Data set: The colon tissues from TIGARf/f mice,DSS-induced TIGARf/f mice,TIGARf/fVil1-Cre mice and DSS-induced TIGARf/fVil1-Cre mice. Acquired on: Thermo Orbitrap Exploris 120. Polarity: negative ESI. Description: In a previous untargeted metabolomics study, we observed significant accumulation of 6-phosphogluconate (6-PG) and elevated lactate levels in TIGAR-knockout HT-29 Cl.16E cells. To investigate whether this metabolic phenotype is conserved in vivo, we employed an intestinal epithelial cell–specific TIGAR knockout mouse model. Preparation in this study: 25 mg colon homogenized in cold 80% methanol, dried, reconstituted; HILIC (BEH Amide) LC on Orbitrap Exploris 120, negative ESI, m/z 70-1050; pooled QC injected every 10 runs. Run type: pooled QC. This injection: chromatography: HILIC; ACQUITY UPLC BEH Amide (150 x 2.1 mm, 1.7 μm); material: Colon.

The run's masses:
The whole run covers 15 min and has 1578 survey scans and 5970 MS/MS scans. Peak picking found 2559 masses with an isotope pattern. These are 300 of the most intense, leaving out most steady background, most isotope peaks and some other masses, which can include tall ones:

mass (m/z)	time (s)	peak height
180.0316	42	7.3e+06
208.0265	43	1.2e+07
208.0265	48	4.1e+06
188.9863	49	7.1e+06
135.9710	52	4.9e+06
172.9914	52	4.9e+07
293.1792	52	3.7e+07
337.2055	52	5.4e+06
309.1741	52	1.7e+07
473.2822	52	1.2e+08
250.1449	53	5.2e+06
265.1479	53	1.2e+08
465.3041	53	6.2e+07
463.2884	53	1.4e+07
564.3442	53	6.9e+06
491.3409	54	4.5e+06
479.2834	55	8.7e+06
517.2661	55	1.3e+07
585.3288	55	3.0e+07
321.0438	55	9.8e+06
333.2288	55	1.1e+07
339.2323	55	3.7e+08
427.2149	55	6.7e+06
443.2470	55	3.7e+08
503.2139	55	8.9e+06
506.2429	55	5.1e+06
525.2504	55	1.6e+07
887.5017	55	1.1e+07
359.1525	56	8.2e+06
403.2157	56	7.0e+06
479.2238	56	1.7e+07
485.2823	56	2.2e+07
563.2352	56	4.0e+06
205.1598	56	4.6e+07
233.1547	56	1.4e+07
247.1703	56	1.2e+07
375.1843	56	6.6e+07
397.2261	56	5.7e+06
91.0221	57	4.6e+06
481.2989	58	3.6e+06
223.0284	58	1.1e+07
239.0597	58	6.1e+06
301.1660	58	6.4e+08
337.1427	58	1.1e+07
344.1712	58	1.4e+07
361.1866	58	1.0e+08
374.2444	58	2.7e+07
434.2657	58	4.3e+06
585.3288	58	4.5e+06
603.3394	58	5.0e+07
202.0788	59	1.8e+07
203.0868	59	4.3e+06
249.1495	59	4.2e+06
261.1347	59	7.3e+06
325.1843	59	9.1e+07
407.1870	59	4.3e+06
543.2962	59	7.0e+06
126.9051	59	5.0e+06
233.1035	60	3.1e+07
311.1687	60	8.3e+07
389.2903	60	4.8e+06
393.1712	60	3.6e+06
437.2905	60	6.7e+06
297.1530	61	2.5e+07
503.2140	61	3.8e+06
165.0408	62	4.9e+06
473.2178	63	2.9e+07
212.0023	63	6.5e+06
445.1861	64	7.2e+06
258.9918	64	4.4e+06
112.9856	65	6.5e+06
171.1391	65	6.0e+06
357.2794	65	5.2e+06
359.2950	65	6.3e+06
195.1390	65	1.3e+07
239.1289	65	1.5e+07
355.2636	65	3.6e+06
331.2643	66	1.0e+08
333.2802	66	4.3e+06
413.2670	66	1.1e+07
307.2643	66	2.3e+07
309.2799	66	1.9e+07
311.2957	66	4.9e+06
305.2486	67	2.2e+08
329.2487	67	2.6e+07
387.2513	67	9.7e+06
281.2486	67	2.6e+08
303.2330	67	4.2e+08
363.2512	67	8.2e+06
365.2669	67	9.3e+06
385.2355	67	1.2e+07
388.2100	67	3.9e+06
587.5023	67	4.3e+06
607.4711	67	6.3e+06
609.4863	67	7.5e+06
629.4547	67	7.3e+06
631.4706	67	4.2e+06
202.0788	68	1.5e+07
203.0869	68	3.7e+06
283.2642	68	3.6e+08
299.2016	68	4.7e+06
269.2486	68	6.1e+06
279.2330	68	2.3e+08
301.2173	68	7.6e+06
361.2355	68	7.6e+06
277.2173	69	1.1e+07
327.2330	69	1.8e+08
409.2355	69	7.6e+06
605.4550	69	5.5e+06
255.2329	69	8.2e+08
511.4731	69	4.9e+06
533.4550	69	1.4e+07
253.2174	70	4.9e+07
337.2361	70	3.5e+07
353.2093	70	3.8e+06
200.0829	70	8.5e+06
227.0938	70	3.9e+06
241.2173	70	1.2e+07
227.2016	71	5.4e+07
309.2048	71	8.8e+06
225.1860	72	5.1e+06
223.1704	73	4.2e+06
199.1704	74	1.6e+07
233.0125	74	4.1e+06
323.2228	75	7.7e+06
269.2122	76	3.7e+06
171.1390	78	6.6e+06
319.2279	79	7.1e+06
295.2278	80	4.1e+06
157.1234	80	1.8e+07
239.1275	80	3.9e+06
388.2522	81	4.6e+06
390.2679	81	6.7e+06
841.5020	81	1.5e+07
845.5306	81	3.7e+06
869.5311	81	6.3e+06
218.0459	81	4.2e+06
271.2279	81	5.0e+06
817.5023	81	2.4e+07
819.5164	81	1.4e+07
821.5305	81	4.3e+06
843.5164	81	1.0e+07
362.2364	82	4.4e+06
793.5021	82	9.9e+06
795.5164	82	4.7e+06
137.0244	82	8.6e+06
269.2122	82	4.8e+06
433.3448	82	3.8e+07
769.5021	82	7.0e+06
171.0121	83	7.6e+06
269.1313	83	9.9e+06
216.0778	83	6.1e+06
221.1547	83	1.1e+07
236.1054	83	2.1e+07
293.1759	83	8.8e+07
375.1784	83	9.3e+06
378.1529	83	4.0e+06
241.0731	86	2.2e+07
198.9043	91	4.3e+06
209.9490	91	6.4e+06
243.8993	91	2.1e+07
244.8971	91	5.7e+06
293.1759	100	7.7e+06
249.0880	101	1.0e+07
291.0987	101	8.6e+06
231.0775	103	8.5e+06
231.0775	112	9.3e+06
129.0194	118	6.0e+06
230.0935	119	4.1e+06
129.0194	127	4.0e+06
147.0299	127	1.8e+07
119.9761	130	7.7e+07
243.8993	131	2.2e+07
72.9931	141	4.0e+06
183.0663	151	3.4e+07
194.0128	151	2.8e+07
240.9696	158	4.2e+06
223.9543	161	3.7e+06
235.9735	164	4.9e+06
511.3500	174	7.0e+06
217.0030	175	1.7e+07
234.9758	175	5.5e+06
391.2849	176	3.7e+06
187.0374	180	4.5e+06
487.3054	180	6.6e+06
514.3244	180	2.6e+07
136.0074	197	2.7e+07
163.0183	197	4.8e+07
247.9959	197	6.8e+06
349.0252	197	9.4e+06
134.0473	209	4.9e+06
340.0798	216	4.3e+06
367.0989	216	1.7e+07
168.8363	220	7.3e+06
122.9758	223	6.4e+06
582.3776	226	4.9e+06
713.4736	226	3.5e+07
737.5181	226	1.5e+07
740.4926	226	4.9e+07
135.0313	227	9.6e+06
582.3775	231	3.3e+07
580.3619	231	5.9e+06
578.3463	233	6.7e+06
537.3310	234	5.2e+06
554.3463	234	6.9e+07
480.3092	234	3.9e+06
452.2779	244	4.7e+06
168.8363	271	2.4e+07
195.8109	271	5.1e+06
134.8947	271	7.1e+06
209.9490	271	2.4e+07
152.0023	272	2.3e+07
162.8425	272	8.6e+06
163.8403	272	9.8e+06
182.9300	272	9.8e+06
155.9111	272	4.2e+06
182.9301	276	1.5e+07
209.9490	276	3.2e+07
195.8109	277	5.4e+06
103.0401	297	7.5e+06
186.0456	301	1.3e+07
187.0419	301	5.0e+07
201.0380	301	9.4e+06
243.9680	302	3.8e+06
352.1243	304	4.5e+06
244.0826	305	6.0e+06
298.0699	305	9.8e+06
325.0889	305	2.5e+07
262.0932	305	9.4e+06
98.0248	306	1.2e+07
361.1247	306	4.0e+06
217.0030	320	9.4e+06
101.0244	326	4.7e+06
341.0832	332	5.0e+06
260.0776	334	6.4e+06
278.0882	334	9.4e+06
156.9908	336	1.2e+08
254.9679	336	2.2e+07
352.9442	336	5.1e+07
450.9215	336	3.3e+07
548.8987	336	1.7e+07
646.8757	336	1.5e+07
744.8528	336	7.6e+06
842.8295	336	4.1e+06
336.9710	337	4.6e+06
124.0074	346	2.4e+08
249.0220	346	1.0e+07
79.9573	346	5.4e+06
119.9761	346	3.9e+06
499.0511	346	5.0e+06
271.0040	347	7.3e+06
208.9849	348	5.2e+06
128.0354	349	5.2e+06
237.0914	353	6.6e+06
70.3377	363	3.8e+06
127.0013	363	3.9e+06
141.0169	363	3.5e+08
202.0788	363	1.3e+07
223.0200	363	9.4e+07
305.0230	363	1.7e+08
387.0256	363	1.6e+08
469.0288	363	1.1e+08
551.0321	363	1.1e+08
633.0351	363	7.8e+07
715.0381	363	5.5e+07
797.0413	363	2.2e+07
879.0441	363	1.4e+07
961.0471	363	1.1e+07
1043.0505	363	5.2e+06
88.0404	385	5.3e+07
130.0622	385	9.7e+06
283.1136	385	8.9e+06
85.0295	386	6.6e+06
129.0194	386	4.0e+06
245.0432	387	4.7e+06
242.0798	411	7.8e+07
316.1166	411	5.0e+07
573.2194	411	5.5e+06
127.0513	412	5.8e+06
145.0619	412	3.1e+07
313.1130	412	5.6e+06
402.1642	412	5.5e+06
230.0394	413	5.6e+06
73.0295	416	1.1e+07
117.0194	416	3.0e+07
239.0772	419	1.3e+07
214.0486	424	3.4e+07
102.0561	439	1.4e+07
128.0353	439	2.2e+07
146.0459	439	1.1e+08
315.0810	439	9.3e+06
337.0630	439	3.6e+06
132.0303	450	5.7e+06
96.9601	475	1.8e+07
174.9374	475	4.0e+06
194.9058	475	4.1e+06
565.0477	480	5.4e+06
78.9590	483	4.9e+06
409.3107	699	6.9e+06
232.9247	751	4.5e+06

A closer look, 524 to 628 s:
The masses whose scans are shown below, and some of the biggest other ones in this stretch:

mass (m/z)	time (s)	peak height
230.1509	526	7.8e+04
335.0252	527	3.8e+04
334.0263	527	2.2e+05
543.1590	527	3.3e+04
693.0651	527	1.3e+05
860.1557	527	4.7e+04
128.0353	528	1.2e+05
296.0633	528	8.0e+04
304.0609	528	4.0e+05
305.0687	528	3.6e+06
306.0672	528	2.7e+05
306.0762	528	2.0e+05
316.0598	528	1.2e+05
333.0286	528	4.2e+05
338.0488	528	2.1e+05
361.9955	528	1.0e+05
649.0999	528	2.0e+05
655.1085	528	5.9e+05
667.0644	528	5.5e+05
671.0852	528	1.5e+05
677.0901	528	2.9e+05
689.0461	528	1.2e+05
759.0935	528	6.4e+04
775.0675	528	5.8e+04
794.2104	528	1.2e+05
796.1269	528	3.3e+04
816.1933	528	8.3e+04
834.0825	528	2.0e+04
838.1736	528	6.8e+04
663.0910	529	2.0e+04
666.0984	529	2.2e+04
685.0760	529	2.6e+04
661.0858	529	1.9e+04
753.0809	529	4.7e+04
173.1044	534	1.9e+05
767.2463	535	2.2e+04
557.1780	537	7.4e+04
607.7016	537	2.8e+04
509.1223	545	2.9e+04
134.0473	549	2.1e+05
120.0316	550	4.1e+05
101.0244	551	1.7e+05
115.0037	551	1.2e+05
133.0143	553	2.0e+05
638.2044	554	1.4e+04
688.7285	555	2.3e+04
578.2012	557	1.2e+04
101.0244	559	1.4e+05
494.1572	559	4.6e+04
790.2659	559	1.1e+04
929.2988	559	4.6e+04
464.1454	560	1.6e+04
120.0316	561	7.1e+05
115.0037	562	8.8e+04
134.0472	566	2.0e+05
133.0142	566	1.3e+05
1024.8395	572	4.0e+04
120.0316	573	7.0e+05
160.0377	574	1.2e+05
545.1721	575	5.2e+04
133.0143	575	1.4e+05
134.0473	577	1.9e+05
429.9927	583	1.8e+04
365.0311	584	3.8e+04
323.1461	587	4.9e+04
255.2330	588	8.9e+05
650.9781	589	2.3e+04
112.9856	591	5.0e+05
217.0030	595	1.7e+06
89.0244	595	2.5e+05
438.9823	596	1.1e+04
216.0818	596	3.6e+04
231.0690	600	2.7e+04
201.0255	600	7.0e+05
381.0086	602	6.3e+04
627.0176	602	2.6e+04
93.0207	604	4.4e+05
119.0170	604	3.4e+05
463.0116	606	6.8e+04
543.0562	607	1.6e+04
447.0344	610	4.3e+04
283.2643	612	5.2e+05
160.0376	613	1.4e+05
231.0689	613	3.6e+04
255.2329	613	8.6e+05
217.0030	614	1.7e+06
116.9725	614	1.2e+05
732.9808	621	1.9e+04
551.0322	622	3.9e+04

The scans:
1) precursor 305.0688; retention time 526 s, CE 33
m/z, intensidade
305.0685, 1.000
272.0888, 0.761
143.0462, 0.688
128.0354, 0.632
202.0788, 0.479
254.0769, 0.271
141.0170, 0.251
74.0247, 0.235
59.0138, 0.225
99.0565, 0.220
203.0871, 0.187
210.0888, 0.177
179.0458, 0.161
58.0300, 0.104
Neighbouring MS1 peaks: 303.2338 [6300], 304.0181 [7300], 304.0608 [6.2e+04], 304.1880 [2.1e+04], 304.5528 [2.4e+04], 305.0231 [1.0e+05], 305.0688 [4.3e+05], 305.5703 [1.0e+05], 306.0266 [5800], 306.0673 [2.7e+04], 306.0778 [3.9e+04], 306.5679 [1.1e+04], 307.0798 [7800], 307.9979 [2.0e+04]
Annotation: Reads as multiply charged ion. Another ion of the same compound would help confirm this.

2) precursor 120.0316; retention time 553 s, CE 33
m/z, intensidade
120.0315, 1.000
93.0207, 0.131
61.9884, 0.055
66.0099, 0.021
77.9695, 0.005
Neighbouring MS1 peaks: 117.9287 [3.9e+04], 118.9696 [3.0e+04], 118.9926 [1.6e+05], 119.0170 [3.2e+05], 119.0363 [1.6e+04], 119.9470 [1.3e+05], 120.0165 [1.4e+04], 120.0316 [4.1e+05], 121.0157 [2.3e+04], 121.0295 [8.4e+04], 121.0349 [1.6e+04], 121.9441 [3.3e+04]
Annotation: Composition C4H2N5-; not identified further.

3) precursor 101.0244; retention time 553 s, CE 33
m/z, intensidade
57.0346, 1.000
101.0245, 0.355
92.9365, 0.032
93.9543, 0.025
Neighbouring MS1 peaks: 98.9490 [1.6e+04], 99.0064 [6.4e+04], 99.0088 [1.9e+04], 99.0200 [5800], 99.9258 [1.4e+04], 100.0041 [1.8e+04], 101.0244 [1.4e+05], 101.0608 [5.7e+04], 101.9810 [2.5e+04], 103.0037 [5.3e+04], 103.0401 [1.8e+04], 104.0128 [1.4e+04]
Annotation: Composition C4H5O3-; not identified further.
Peak formulas, by exact mass:
- 101.0245 C4H5O3- precursor
- 57.0346 C3H5O- (loss of CO2)

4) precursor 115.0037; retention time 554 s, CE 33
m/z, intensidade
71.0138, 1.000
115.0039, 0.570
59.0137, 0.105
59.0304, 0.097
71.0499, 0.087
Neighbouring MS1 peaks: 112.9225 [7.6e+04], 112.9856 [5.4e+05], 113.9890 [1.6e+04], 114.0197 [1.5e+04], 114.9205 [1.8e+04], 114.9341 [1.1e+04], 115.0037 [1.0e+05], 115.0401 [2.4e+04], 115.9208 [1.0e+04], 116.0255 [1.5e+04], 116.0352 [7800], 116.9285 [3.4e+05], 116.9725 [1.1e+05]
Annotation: Composition C4H3O4-; not identified further.
Peak formulas, by exact mass:
- 115.0039 C4H3O4- precursor
- 71.0138 C3H3O2- (loss of CO2)
- 59.0137 C2H3O2- (loss of C2O2)

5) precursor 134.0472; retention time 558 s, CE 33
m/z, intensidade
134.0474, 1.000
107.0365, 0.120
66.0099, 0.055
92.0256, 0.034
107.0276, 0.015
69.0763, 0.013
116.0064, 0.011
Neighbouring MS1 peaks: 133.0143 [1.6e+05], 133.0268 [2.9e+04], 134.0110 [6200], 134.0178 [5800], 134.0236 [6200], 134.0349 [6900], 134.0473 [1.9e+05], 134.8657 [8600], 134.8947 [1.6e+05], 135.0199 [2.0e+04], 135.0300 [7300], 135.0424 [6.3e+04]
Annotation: Composition C5H4N5-; not identified further.
Peak formulas, by exact mass:
- 134.0474 C5H4N5- precursor
- 107.0365 C4H3N4- (loss of HCN)
- 92.0256 C4H2N3- (loss of CH2N2)

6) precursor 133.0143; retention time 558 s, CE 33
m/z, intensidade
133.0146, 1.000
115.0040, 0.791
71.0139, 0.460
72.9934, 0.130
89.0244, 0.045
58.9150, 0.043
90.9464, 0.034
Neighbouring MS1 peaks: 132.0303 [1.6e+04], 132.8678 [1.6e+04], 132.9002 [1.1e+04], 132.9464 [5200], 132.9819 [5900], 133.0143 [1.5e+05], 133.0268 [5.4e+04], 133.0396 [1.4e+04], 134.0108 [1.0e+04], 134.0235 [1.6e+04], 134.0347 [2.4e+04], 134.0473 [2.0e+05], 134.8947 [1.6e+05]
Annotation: Composition C4H5O5-; not identified further. Likely class: Hydroxy acids and derivatives.
Peak formulas, by exact mass:
- 133.0146 C4H5O5- precursor
- 115.0040 C4H3O4- (loss of H2O)
- 89.0244 C3H5O3- (loss of CO2)
- 72.9934 C2HO3- (loss of C2H4O2)
- 71.0139 C3H3O2- (loss of CH2O3)

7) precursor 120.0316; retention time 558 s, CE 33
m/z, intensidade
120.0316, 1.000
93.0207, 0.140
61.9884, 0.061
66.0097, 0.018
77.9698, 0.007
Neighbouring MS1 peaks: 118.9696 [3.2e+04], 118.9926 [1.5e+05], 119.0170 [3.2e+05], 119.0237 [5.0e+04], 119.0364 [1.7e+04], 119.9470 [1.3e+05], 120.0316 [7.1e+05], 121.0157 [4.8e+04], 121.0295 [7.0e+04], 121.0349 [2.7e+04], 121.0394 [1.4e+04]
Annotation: Composition C4H2N5-; not identified further.

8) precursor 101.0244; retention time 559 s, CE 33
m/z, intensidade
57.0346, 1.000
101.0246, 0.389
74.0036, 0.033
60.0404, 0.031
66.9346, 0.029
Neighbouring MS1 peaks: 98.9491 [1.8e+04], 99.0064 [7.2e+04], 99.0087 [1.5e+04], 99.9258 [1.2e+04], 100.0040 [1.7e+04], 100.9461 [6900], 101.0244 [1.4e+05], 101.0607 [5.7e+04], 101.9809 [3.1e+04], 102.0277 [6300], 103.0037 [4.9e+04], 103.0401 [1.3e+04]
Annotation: Composition C4H5O3-; not identified further.
Peak formulas, by exact mass:
- 101.0246 C4H5O3- precursor
- 57.0346 C3H5O- (loss of CO2)

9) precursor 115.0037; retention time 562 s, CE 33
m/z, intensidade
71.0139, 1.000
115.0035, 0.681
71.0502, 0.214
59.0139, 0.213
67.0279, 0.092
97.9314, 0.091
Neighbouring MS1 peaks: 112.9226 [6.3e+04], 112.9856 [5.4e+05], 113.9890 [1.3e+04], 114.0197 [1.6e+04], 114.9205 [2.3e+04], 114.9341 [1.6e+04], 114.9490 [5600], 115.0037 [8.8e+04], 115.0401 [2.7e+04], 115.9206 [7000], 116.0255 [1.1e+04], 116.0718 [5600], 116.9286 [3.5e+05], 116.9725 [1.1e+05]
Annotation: Composition C4H3O4-; not identified further.
Peak formulas, by exact mass:
- 115.0035 C4H3O4- precursor
- 71.0139 C3H3O2- (loss of CO2)
- 59.0139 C2H3O2- (loss of C2O2)

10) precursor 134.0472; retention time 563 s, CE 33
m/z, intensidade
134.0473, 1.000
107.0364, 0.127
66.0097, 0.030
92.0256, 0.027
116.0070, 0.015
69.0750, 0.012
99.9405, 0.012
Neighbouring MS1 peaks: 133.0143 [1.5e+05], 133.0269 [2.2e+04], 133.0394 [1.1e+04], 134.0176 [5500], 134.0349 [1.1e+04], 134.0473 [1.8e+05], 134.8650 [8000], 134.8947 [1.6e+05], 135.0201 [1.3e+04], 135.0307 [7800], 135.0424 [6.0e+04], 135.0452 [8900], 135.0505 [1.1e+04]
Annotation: Composition C5H4N5-; not identified further.
Peak formulas, by exact mass:
- 134.0473 C5H4N5- precursor
- 107.0364 C4H3N4- (loss of HCN)
- 92.0256 C4H2N3- (loss of CH2N2)

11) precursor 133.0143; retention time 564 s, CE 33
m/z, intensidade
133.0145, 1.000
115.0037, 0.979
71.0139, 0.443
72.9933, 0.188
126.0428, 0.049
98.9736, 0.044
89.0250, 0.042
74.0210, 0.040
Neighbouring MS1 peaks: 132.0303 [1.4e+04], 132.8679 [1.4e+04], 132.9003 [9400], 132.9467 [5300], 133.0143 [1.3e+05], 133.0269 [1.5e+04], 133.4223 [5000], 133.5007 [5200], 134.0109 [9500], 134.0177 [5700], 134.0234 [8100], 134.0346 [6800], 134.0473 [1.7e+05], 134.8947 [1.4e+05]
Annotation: Composition C4H5O5-; not identified further. Likely class: Hydroxy acids and derivatives.
Peak formulas, by exact mass:
- 133.0145 C4H5O5- precursor
- 115.0037 C4H3O4- (loss of H2O)
- 89.0250 C3H5O3- (loss of CO2)
- 72.9933 C2HO3- (loss of C2H4O2)
- 71.0139 C3H3O2- (loss of CH2O3)

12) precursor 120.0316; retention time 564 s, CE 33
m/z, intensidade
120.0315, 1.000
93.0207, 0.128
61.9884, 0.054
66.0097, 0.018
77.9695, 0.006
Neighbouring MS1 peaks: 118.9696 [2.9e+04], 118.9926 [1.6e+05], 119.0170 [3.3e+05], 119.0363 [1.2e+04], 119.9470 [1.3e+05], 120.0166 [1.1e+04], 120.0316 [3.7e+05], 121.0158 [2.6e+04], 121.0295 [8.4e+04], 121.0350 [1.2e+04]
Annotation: Composition C4H2N5-; not identified further.

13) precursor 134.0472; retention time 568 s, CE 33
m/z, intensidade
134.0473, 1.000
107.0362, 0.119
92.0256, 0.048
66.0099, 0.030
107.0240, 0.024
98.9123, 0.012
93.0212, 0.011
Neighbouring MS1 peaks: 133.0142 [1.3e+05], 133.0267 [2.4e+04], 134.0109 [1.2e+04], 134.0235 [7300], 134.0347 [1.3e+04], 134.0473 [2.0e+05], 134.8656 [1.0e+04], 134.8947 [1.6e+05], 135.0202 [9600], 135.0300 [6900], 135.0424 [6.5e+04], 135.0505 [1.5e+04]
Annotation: Composition C5H4N5-; not identified further.
Peak formulas, by exact mass:
- 134.0473 C5H4N5- precursor
- 107.0362 C4H3N4- (loss of HCN)
- 92.0256 C4H2N3- (loss of CH2N2)

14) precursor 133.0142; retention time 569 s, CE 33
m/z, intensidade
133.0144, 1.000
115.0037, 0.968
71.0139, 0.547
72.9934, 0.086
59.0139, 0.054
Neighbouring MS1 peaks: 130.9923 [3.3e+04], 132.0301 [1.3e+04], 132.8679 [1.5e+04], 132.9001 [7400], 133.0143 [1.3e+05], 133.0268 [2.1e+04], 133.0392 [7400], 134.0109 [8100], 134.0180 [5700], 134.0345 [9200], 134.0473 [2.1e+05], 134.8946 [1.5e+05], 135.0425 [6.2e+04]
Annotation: Composition C4H5O5-; not identified further. Likely class: Hydroxy acids and derivatives.
Peak formulas, by exact mass:
- 133.0144 C4H5O5- precursor
- 115.0037 C4H3O4- (loss of H2O)
- 72.9934 C2HO3- (loss of C2H4O2)
- 71.0139 C3H3O2- (loss of CH2O3)
- 59.0139 C2H3O2- (loss of C2H2O3)

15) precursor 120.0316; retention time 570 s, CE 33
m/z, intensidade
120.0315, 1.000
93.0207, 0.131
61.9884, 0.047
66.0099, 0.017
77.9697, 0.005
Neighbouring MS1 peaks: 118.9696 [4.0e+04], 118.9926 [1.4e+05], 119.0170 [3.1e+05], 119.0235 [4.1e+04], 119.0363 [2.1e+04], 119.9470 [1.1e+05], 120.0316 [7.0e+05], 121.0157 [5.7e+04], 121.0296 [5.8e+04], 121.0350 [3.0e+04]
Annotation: Composition C4H2N5-; not identified further.

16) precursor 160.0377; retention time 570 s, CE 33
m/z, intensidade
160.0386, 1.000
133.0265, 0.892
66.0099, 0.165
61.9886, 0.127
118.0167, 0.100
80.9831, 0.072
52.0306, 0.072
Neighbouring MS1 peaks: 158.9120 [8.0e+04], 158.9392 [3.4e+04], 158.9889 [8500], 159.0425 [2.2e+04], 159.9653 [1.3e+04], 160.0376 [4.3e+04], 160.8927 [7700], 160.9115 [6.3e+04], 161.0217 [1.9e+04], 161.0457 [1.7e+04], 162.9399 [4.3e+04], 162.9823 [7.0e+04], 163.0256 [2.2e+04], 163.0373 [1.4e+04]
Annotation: Composition C5H2N7-; not identified further.

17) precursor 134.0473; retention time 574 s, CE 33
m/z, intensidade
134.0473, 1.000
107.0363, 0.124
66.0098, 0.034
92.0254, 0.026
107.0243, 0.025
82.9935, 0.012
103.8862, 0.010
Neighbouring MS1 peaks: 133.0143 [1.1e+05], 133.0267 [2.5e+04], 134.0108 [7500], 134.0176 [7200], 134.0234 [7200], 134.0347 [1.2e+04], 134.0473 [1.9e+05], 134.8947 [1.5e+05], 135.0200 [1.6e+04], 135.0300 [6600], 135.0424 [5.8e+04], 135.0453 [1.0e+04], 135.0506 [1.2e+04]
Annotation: Composition C5H4N5-; not identified further.
Peak formulas, by exact mass:
- 134.0473 C5H4N5- precursor
- 107.0363 C4H3N4- (loss of HCN)
- 92.0254 C4H2N3- (loss of CH2N2)

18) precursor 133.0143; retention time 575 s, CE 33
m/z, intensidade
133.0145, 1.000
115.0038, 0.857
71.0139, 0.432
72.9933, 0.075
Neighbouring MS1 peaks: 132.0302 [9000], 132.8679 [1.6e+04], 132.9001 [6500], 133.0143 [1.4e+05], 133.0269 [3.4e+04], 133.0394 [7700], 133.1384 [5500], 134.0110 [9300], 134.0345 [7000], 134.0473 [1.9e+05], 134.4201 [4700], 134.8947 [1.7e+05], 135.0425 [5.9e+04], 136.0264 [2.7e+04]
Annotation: Composition C4H5O5-; not identified further. Likely class: Hydroxy acids and derivatives.
Peak formulas, by exact mass:
- 133.0145 C4H5O5- precursor
- 115.0038 C4H3O4- (loss of H2O)
- 72.9933 C2HO3- (loss of C2H4O2)
- 71.0139 C3H3O2- (loss of CH2O3)

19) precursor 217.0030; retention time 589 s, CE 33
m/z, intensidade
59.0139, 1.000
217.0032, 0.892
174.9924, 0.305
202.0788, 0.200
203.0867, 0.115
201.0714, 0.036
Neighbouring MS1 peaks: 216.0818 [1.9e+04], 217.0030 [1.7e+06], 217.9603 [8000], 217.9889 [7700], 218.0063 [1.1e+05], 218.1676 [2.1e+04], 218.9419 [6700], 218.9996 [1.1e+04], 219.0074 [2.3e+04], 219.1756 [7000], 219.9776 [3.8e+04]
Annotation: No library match. No formula scored well. Precursor loses C2H2O to 174.9924. Small ions: 59.0139 C2H3O2-.

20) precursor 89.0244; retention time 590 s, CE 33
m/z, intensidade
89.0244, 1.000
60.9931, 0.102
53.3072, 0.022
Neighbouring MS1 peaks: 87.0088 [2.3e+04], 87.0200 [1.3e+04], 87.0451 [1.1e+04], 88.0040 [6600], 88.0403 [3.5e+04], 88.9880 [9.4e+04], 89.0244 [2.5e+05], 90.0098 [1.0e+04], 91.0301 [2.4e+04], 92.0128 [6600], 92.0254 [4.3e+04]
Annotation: C3H5O3-; most likely C3H6O3 as [M-H]-. No structure assigned. A better scan would help confirm this.
Possible structures for C3H6O3 [M-H]- (probability):
- Dihydroxyacetone, O=C(CO)CO, p=0.29
- Lactic acid, CC(O)C(=O)O, p=0.05
- 3-methyloxirane-2,2-diol, CC1OC1(O)O, p=0.05
- something else, p=0.61
Peak formulas, by exact mass:
- 89.0244 C3H5O3- precursor
- 60.9931 CHO3- (loss of C2H4)

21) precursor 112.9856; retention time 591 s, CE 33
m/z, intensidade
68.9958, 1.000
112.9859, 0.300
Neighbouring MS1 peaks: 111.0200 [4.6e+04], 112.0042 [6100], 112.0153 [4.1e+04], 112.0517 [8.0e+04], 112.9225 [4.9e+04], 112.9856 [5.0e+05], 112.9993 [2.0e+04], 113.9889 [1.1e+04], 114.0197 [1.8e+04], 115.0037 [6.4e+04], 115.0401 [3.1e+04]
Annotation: Tentatively Trifluoroacetic acid, O=C(O)C(F)(F)F (C2HF3O2, [M-H]-). Likely class: Carboxylic acids and derivatives.
Possible structures for C2HF3O2 [M-H]- (probability):
- Trifluoroacetic acid, O=C(O)C(F)(F)F, p=0.57
- something else, p=0.43
Peak formulas, by exact mass:
- 112.9859 C2F3O2- precursor
- 68.9958 CF3- (loss of CO2)

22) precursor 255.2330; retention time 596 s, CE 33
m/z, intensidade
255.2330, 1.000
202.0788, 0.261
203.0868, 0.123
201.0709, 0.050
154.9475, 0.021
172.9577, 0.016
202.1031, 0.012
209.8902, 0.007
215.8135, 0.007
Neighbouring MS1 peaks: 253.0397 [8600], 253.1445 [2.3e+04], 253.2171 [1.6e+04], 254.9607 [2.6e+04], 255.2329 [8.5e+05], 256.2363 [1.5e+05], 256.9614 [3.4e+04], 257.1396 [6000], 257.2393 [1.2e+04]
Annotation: C16H31O2-; most likely C16H32O2 as [M-H]-. No structure assigned.

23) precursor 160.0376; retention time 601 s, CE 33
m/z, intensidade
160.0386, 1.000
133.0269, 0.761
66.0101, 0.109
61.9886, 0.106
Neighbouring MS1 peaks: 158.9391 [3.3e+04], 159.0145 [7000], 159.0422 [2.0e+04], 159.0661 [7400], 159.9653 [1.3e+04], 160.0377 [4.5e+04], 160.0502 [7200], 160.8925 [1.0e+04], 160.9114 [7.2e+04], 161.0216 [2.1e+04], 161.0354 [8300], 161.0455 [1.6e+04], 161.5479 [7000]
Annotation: Composition C5H2N7-; not identified further.

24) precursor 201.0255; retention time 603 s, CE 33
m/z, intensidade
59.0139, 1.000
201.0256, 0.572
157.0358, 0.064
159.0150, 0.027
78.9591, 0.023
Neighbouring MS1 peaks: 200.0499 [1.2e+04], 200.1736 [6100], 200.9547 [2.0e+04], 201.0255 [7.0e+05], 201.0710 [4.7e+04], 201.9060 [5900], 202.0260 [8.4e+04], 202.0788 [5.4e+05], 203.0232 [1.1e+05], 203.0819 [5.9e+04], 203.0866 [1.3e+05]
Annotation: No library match. Ranked ion formulas (unconfirmed): C5H13O4S2- 0.09.

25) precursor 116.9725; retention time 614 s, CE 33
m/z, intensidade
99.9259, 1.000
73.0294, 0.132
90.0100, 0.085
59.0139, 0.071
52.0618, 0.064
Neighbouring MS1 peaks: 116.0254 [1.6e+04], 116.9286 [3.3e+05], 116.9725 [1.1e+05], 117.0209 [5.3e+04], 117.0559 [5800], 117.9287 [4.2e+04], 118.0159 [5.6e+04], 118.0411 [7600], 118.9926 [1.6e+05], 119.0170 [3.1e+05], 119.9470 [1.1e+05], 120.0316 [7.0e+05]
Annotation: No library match. No formula scored well. The spectrum may be mixed.

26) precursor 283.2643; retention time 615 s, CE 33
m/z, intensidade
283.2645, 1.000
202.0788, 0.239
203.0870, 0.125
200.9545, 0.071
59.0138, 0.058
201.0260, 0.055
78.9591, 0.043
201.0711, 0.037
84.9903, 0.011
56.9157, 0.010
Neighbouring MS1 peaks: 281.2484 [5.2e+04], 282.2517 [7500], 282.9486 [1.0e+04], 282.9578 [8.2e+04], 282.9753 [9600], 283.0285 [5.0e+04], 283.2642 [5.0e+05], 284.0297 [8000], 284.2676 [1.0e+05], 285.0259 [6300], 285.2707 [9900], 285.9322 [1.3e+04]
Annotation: C18H35O2-; most likely C18H36O2 as [M-H]-. No structure assigned.

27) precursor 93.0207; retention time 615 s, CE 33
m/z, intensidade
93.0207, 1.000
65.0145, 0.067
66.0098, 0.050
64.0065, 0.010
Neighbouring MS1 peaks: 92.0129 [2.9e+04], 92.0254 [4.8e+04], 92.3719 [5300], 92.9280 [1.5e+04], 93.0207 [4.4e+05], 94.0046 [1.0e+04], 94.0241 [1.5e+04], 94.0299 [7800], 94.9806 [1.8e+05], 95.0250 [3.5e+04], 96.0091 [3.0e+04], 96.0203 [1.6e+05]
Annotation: C3HN4-; most likely C3H2N4 as [M-H]-. No structure assigned.

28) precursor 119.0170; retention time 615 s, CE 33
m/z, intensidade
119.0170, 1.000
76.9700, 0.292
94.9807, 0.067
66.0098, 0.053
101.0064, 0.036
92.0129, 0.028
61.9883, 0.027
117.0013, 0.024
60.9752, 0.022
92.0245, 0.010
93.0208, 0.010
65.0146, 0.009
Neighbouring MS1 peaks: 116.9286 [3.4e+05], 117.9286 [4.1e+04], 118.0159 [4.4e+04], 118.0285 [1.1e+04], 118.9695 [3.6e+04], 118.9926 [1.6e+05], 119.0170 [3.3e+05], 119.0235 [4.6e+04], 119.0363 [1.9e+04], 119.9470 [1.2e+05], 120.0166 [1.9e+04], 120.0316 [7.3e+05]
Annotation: Reads as inorganic or metal-containing ion. A better scan would help confirm this.

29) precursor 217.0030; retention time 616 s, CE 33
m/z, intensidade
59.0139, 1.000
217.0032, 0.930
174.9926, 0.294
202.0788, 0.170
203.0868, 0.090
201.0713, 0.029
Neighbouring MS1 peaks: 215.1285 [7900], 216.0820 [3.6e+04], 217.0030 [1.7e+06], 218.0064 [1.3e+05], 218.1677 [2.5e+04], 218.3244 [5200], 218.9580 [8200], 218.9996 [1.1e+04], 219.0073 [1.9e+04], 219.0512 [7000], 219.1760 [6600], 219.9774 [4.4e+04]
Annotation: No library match. Ranked ion formulas (unconfirmed): C4H11O6P2- 0.13. Precursor loses C2H2O to 174.9926. Small ions: 59.0139 C2H3O2-.

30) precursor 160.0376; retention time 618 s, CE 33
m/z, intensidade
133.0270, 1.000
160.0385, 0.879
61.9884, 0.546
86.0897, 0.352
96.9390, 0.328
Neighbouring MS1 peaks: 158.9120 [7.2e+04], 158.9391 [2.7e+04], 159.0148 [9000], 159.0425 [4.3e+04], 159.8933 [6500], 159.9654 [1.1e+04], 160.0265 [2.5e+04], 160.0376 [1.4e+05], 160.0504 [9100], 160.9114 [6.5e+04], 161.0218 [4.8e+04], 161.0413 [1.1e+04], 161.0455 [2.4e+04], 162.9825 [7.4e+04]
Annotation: Composition C5H2N7-; not identified further. A better scan would help confirm this.

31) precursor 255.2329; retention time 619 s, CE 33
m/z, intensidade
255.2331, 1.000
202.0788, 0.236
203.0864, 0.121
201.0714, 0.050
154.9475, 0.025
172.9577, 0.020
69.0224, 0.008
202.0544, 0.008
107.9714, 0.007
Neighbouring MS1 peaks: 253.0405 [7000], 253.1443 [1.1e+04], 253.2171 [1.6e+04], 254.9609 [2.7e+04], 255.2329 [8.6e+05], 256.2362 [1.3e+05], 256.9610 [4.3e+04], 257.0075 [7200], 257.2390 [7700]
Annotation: C16H31O2-; most likely C16H32O2 as [M-H]-. No structure assigned.

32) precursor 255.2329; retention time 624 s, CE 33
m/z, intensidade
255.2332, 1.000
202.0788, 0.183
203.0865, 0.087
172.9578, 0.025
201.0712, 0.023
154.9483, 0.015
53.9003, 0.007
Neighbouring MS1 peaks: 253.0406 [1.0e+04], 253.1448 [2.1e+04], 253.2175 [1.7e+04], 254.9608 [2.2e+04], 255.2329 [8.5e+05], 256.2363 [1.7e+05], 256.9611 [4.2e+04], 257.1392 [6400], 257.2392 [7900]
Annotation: C16H31O2-; most likely C16H32O2 as [M-H]-. No structure assigned.

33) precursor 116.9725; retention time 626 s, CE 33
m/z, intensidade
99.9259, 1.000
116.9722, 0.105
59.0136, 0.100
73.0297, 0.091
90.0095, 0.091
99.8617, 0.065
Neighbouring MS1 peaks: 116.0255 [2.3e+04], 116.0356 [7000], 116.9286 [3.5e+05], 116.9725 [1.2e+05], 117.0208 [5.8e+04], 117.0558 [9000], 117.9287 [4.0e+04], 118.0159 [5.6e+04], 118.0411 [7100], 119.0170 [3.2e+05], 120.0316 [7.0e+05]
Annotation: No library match. No formula scored well. The spectrum may be mixed.

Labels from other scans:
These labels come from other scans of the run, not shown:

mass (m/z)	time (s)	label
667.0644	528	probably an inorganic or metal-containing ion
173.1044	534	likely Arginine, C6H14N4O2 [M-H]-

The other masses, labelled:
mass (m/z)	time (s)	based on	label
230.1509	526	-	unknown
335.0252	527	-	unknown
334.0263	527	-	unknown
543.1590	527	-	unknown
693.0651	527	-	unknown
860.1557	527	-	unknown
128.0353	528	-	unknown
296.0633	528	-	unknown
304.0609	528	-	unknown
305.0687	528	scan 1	probably a multiply charged ion
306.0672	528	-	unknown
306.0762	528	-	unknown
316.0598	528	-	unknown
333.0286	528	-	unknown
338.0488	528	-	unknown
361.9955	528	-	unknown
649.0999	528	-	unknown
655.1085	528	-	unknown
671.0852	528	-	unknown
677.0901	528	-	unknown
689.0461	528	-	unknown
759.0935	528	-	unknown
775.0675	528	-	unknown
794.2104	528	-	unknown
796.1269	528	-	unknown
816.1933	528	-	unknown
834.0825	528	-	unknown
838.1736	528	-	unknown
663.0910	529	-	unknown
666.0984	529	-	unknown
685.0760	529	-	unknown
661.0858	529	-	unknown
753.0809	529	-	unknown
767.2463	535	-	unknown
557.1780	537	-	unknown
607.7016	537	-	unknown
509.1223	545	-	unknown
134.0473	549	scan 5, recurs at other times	C5H4N5- (perhaps background, or a peak's tail)
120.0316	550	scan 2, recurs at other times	C4H2N5- (perhaps background, or a peak's tail)
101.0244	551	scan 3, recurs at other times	C4H5O3- (perhaps background, or a peak's tail)
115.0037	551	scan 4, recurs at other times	C4H3O4- (perhaps background, or a peak's tail)
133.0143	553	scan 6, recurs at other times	C4H5O5- (perhaps background, or a peak's tail)
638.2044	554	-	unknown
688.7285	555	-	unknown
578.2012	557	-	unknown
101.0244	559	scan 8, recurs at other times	C4H5O3- (perhaps background, or a peak's tail)
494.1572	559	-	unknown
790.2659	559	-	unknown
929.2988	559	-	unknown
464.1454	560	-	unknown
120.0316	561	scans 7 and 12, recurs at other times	C4H2N5- (perhaps background, or a peak's tail)
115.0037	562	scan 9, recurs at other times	C4H3O4- (perhaps background, or a peak's tail)
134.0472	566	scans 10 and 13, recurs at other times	C5H4N5- (perhaps background, or a peak's tail)
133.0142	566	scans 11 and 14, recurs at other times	C4H5O5- (perhaps background, or a peak's tail)
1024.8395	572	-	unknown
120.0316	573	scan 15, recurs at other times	C4H2N5- (perhaps background, or a peak's tail)
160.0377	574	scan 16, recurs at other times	C5H2N7- (perhaps background, or a peak's tail)
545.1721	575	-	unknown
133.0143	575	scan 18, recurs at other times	C4H5O5- (perhaps background, or a peak's tail)
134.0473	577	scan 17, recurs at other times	C5H4N5- (perhaps background, or a peak's tail)
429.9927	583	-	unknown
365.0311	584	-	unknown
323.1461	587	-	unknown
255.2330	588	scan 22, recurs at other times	probably C16H32O2 [M-H]- (perhaps background, or a peak's tail)
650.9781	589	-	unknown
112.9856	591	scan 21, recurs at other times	tentatively Trifluoroacetic acid, C2HF3O2 [M-H]-, usually a lab contaminant (perhaps background, or a peak's tail)
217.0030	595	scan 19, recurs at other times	unknown (perhaps background, or a peak's tail)
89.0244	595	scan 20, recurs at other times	probably C3H6O3 [M-H]- (perhaps background, or a peak's tail)
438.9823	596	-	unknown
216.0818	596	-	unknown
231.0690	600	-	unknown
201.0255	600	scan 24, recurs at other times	unknown (perhaps background, or a peak's tail)
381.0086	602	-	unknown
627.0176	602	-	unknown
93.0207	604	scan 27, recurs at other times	probably C3H2N4 [M-H]- (perhaps background, or a peak's tail)
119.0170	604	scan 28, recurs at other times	probably an inorganic or metal-containing ion (perhaps background, or a peak's tail)
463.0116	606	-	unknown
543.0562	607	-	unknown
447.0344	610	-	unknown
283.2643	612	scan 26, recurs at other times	probably C18H36O2 [M-H]- (perhaps background, or a peak's tail)
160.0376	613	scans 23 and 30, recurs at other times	C5H2N7- (perhaps background, or a peak's tail)
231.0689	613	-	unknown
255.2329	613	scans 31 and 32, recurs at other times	probably C16H32O2 [M-H]- (perhaps background, or a peak's tail)
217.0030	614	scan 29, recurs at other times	unknown (perhaps background, or a peak's tail)
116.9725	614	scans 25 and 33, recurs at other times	unknown (perhaps background, or a peak's tail)
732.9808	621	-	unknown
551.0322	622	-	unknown